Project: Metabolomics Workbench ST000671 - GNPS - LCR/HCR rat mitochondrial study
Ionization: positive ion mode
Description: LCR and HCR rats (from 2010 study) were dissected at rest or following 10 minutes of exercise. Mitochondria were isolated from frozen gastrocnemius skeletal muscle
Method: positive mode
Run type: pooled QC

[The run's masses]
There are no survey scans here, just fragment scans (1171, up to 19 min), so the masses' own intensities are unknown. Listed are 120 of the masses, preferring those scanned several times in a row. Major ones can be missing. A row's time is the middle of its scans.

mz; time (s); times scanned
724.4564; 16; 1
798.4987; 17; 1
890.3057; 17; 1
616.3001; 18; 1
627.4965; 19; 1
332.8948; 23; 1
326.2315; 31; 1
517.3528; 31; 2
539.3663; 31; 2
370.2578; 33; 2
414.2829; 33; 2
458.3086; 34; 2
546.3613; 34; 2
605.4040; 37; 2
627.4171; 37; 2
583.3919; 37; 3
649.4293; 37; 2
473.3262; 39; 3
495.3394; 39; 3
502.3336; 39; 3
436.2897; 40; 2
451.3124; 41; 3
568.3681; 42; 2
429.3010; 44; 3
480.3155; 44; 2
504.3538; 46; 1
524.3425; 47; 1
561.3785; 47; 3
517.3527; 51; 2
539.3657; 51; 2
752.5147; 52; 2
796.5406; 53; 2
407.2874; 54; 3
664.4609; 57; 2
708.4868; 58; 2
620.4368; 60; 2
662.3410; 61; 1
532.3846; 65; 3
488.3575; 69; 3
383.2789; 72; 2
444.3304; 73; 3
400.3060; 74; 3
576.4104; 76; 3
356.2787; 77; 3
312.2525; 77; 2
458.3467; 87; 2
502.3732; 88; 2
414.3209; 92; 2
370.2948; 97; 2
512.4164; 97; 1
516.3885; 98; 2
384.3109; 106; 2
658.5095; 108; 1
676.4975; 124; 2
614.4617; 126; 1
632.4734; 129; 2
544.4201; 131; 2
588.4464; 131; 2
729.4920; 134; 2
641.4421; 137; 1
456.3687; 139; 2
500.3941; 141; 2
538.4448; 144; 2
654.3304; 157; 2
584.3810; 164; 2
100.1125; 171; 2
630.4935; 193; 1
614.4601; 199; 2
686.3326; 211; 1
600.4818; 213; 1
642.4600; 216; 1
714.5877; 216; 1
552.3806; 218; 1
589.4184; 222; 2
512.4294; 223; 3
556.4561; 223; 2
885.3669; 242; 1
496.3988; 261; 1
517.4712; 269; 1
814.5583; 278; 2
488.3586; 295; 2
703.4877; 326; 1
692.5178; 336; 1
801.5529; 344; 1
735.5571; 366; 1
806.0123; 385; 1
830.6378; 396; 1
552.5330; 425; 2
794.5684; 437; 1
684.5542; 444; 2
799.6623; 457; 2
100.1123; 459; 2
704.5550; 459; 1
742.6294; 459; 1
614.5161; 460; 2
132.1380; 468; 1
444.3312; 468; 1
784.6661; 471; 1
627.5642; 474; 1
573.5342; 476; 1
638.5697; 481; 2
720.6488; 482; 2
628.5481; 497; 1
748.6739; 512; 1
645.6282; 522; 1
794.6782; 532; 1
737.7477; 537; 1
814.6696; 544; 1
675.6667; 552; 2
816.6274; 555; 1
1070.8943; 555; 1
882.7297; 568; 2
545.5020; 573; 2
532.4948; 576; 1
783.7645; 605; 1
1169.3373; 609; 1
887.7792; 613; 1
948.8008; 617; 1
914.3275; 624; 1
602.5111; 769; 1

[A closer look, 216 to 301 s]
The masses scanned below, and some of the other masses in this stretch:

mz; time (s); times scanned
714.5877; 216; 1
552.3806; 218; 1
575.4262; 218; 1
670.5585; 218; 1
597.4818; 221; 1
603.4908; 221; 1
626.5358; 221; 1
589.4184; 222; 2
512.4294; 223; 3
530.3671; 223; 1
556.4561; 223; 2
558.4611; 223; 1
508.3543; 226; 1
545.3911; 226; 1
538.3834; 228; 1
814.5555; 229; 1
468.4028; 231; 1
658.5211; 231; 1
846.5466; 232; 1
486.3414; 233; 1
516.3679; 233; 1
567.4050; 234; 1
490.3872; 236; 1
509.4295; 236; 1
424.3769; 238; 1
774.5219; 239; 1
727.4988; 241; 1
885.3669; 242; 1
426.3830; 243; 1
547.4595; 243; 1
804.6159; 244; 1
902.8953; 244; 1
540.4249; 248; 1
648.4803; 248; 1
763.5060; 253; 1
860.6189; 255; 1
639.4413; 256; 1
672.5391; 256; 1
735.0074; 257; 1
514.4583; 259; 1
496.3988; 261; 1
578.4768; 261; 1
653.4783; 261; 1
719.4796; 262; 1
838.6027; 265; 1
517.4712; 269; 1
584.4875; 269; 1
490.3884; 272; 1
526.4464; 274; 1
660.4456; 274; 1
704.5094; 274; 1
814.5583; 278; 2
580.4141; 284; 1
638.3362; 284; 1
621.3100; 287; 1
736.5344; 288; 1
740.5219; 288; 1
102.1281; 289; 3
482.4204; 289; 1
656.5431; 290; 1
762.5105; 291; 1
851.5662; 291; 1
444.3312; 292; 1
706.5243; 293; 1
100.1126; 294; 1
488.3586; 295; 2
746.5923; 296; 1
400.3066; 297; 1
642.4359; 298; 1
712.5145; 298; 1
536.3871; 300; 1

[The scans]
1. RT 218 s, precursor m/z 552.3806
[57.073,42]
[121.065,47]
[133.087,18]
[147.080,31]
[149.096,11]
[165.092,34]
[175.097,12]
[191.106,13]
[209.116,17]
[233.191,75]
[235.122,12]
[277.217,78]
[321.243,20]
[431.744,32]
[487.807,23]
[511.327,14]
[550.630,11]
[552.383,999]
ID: Not annotated.

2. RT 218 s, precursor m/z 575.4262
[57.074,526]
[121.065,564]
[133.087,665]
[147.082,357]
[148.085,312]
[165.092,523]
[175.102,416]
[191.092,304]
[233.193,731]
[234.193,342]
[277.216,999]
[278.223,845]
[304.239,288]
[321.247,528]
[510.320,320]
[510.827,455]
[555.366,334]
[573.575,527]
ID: Fragments with one fitting formula: 133.087 C6H13O3+. Possible markers: 133.087 (polyethylene glycol unit).

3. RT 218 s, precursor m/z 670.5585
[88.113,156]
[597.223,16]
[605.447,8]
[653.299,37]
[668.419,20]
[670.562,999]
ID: Tentative formulas, best first: C39H76NO7+ 0.16. Fragments with one fitting formula: 88.113 C5H14N+.

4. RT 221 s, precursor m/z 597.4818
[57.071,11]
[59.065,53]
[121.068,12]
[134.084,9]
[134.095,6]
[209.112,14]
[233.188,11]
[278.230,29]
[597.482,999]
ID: Ion formula C34H65N2O6+; adduct and structure open. This ion alone may not settle the call.

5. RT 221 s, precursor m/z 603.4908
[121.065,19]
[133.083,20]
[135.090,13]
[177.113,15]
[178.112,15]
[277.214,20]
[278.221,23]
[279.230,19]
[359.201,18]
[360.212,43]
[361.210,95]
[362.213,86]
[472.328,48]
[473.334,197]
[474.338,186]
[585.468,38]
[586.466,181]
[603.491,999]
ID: Losses from the precursor: NH3 to 586.466.

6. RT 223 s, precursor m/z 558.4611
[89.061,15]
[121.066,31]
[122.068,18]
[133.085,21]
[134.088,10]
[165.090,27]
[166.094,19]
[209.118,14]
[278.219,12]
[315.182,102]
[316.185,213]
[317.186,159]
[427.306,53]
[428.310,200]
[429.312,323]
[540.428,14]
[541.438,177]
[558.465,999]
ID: Tentative composition C32H62NO6+. The selected precursor is its M+2 isotope peak.

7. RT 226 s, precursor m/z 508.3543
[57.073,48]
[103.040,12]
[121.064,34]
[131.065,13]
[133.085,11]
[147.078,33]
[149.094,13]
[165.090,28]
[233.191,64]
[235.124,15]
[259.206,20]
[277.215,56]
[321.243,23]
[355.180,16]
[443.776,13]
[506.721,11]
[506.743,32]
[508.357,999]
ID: Unknown.

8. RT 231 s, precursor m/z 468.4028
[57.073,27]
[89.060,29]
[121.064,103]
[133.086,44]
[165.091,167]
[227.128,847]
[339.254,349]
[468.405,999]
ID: Tentative composition C28H54NO4+. Estimated probability 0.81. Class: Benzene and substituted derivatives.
Assigned peaks:
- 468.405: precursor
- 339.254: C20H35O4+
- 227.128: C12H19O4+
- 165.091: C10H13O2+
- 121.064: C8H9O+

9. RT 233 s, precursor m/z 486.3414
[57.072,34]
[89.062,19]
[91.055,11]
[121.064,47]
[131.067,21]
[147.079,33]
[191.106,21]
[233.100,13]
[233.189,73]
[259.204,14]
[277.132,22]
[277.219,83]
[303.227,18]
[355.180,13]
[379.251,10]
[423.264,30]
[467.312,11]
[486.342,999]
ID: Ion formula C26H48NO7+; adduct and structure open. A better scan would help confirm this.

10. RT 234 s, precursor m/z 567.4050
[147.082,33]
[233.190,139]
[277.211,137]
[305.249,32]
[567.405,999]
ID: Tentative composition C36H55O5+. A better scan would help confirm this. Estimated probability 0.81.
Assigned peaks:
- 567.405: precursor
- 305.249: C20H33O2+
- 233.190: C16H25O+

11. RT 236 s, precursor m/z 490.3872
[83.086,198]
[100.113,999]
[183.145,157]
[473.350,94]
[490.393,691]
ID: Tentative composition C30H52NO4+. Estimated probability 0.72.
Assigned peaks:
- 490.393: precursor
- 100.113: C6H14N+
- 83.086: C6H11+

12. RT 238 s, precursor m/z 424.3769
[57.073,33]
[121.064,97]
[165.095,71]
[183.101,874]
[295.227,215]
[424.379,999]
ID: Tentative composition C26H50NO3+. Estimated probability 0.66.
Assigned peaks:
- 424.379: precursor
- 295.227: C18H31O3+
- 183.101: C10H15O3+
- 121.064: C8H9O+

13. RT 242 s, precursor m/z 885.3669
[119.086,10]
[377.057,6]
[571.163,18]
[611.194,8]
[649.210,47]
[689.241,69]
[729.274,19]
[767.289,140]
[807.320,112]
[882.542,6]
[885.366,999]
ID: Losses from the precursor: C6H6 to 807.320. Fragments with one fitting formula: 119.086 C9H11+.

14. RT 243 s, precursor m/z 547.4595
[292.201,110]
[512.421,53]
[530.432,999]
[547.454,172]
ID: Tentative formulas, best first: C32H59N4O3+ 0.47. Losses from the precursor: NH3 to 530.432.

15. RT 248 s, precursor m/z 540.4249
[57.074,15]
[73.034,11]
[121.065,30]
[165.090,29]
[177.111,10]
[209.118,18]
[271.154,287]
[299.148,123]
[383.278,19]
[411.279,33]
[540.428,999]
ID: Tentative composition C31H58NO6+. This spectrum alone may not be enough to confirm it. Estimated probability 0.54.
Assigned peaks:
- 540.428: precursor
- 383.278: C22H39O5+
- 299.148: C15H23O6+
- 271.154: C14H23O5+
- 209.118: C12H17O3+
- 121.065: C8H9O+

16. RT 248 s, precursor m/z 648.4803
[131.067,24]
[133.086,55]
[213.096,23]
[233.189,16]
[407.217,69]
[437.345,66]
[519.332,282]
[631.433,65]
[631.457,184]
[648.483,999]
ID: Losses from the precursor: NH3 to 631.457. Fragments with one fitting formula: 133.086 C6H13O3+. Possible markers: 133.086 (polyethylene glycol unit).

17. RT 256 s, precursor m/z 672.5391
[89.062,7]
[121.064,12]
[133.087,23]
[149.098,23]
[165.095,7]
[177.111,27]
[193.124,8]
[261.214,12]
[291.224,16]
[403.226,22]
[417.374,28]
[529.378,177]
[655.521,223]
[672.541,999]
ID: Tentative composition C38H74NO8+. This spectrum alone may not be enough to confirm it.

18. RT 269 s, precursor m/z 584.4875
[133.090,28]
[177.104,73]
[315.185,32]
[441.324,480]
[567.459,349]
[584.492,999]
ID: Tentative formulas, best first: C34H66NO6+ 0.90. If right, neutral C34H62O6, [M+NH4]+. Assuming C34H66NO6+: fragments: 567.459 C34H63O6+, 441.324 C25H45O6+.

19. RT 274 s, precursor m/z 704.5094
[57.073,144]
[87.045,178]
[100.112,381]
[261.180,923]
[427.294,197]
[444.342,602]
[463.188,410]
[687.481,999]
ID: Tentative formulas, best first: C33H76N3O8P2+ 0.32. Fragments with one fitting formula: 100.112 C6H14N+, 87.045 C4H7O2+.

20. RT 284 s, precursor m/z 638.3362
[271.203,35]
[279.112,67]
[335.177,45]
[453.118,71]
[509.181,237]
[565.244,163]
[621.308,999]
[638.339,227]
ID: Tentative composition C33H54NO7P2+. Estimated probability 0.59.
Ranked candidates for C33H50O7P2 [M+NH4]+:
- CC(C)(C)c1ccc(OP2OCC3(CO2)COP(=O)(Oc2ccc(C(C)(C)C)cc2C(C)(C)C)OC3)c(C(C)(C)C)c1 0.39
- something else 0.61
Assigned peaks:
- 638.339: precursor
- 621.308: C33H51O7P2+
- 279.112: C8H25O6P2+

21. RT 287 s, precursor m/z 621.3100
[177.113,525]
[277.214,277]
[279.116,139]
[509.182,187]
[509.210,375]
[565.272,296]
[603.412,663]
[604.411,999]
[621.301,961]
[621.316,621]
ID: Ion formula C33H51O7P2+; adduct and structure open. A better scan would help confirm this.

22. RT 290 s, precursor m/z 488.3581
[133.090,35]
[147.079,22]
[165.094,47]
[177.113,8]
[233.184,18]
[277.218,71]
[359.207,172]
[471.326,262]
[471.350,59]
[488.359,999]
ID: Tentative composition C26H50NO7+. This spectrum alone may not be enough to confirm it.

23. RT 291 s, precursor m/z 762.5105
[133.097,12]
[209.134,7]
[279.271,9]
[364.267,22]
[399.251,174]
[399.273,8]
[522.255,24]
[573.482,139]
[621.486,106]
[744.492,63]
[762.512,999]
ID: Probably PE 38:7, C43H72NO8P, as [M+H]+. Estimated probability 0.83.
Assigned peaks:
- 762.512: precursor
- 744.492: C43H71NO7P+

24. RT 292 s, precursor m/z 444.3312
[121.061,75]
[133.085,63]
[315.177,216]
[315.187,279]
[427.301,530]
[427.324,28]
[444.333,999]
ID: Ion formula C24H46NO6+; adduct and structure open. A better scan would help confirm this.

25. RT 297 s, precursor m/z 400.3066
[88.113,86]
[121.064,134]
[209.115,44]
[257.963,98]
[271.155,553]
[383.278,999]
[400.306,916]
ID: Tentatively Triton X-45(n=4), CC(C)(C)CC(C)(C)c1ccc(OCCOCCOCCOCCO)cc1 or a related isomer (C22H38O5, [M+NH4]+). Estimated probability 0.51. Class: Benzene and substituted derivatives.
Ranked candidates for C22H38O5 [M+NH4]+:
- Triton X-45(n=4), CC(C)(C)CC(C)(C)c1ccc(OCCOCCOCCOCCO)cc1 0.38
- something else 0.62
Assigned peaks:
- 400.306: precursor
- 383.278: C22H39O5+
- 271.155: C14H23O5+
- 121.064: C8H9O+

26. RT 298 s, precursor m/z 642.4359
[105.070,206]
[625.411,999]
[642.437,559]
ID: Tentative composition C38H60NO7+. Estimated probability 0.51.
Ranked candidates for C38H56O7 [M+NH4]+:
- CCCCCCCCCCCCCCCC(=O)OCC(O)C1OC(c2ccc(C)cc2)OC2COC(c3ccc(C)cc3)OC21 (in silico) 0.10
- something else 0.90
Assigned peaks:
- 642.437: precursor
- 625.411: C38H57O7+
- 105.070: C8H9+

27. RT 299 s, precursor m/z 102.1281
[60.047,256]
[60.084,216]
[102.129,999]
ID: Tentative composition C6H16N+. A better scan would help confirm this.

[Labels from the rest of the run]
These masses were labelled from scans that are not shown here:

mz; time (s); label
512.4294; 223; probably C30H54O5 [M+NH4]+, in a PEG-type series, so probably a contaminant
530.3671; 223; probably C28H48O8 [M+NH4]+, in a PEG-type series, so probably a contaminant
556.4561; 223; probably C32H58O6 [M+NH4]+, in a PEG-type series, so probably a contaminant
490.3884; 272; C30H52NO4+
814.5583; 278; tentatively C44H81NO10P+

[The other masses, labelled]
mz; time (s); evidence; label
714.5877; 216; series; probably a PEG-type polymer or detergent, in a series 44.026 Da apart in neutral mass
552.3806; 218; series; probably a PEG-type polymer or detergent, in a series 44.026 Da apart in neutral mass
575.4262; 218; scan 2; unassigned
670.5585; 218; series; probably a PEG-type polymer or detergent, in a series 44.026 Da apart in neutral mass
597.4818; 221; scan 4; probably C34H65N2O6+
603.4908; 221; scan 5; unassigned
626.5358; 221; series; probably a PEG-type polymer or detergent, in a series 44.026 Da apart in neutral mass
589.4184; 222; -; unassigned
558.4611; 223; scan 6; perhaps an isotope peak of C32H62NO6+
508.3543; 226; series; probably a PEG-type polymer or detergent, in a series 44.026 Da apart in neutral mass
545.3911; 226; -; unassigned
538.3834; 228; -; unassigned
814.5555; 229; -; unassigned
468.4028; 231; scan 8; tentatively C28H54NO4+, in a PEG-type series, so probably a contaminant
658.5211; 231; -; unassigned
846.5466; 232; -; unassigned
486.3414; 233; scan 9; probably C26H48NO7+, in a PEG-type series, so probably a contaminant
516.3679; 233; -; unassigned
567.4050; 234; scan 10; tentatively C36H55O5+
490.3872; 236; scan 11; tentatively C30H52NO4+
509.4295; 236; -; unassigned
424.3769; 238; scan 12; tentatively C26H50NO3+, in a PEG-type series, so probably a contaminant
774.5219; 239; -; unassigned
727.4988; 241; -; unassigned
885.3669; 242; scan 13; unassigned
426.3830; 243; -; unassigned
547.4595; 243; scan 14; unassigned
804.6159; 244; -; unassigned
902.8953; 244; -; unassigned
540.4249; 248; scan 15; tentatively C31H58NO6+
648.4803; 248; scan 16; unassigned
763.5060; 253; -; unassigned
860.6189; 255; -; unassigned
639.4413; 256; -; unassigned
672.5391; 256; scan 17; tentatively C38H74NO8+
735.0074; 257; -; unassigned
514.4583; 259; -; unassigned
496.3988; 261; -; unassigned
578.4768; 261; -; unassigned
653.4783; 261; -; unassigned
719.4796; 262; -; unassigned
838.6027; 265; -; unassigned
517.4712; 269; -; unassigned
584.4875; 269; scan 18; unassigned
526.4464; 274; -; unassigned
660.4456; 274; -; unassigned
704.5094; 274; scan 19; unassigned
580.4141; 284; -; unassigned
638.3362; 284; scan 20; tentatively C33H54NO7P2+
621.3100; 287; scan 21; probably C33H51O7P2+
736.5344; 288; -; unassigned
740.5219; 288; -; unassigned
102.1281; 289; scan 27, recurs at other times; tentatively C6H16N+ (perhaps background, or a peak's tail)
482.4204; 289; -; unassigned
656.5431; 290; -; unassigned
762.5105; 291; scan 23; likely PE 38:7, C43H72NO8P [M+H]+
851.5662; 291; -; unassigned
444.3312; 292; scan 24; probably C24H46NO6+
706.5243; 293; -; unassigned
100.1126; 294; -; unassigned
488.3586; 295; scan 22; tentatively C26H50NO7+
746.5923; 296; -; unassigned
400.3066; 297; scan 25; tentatively Triton X-45(n=4) or an isomer, C22H38O5 [M+NH4]+, usually a lab contaminant
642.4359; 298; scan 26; tentatively C38H60NO7+
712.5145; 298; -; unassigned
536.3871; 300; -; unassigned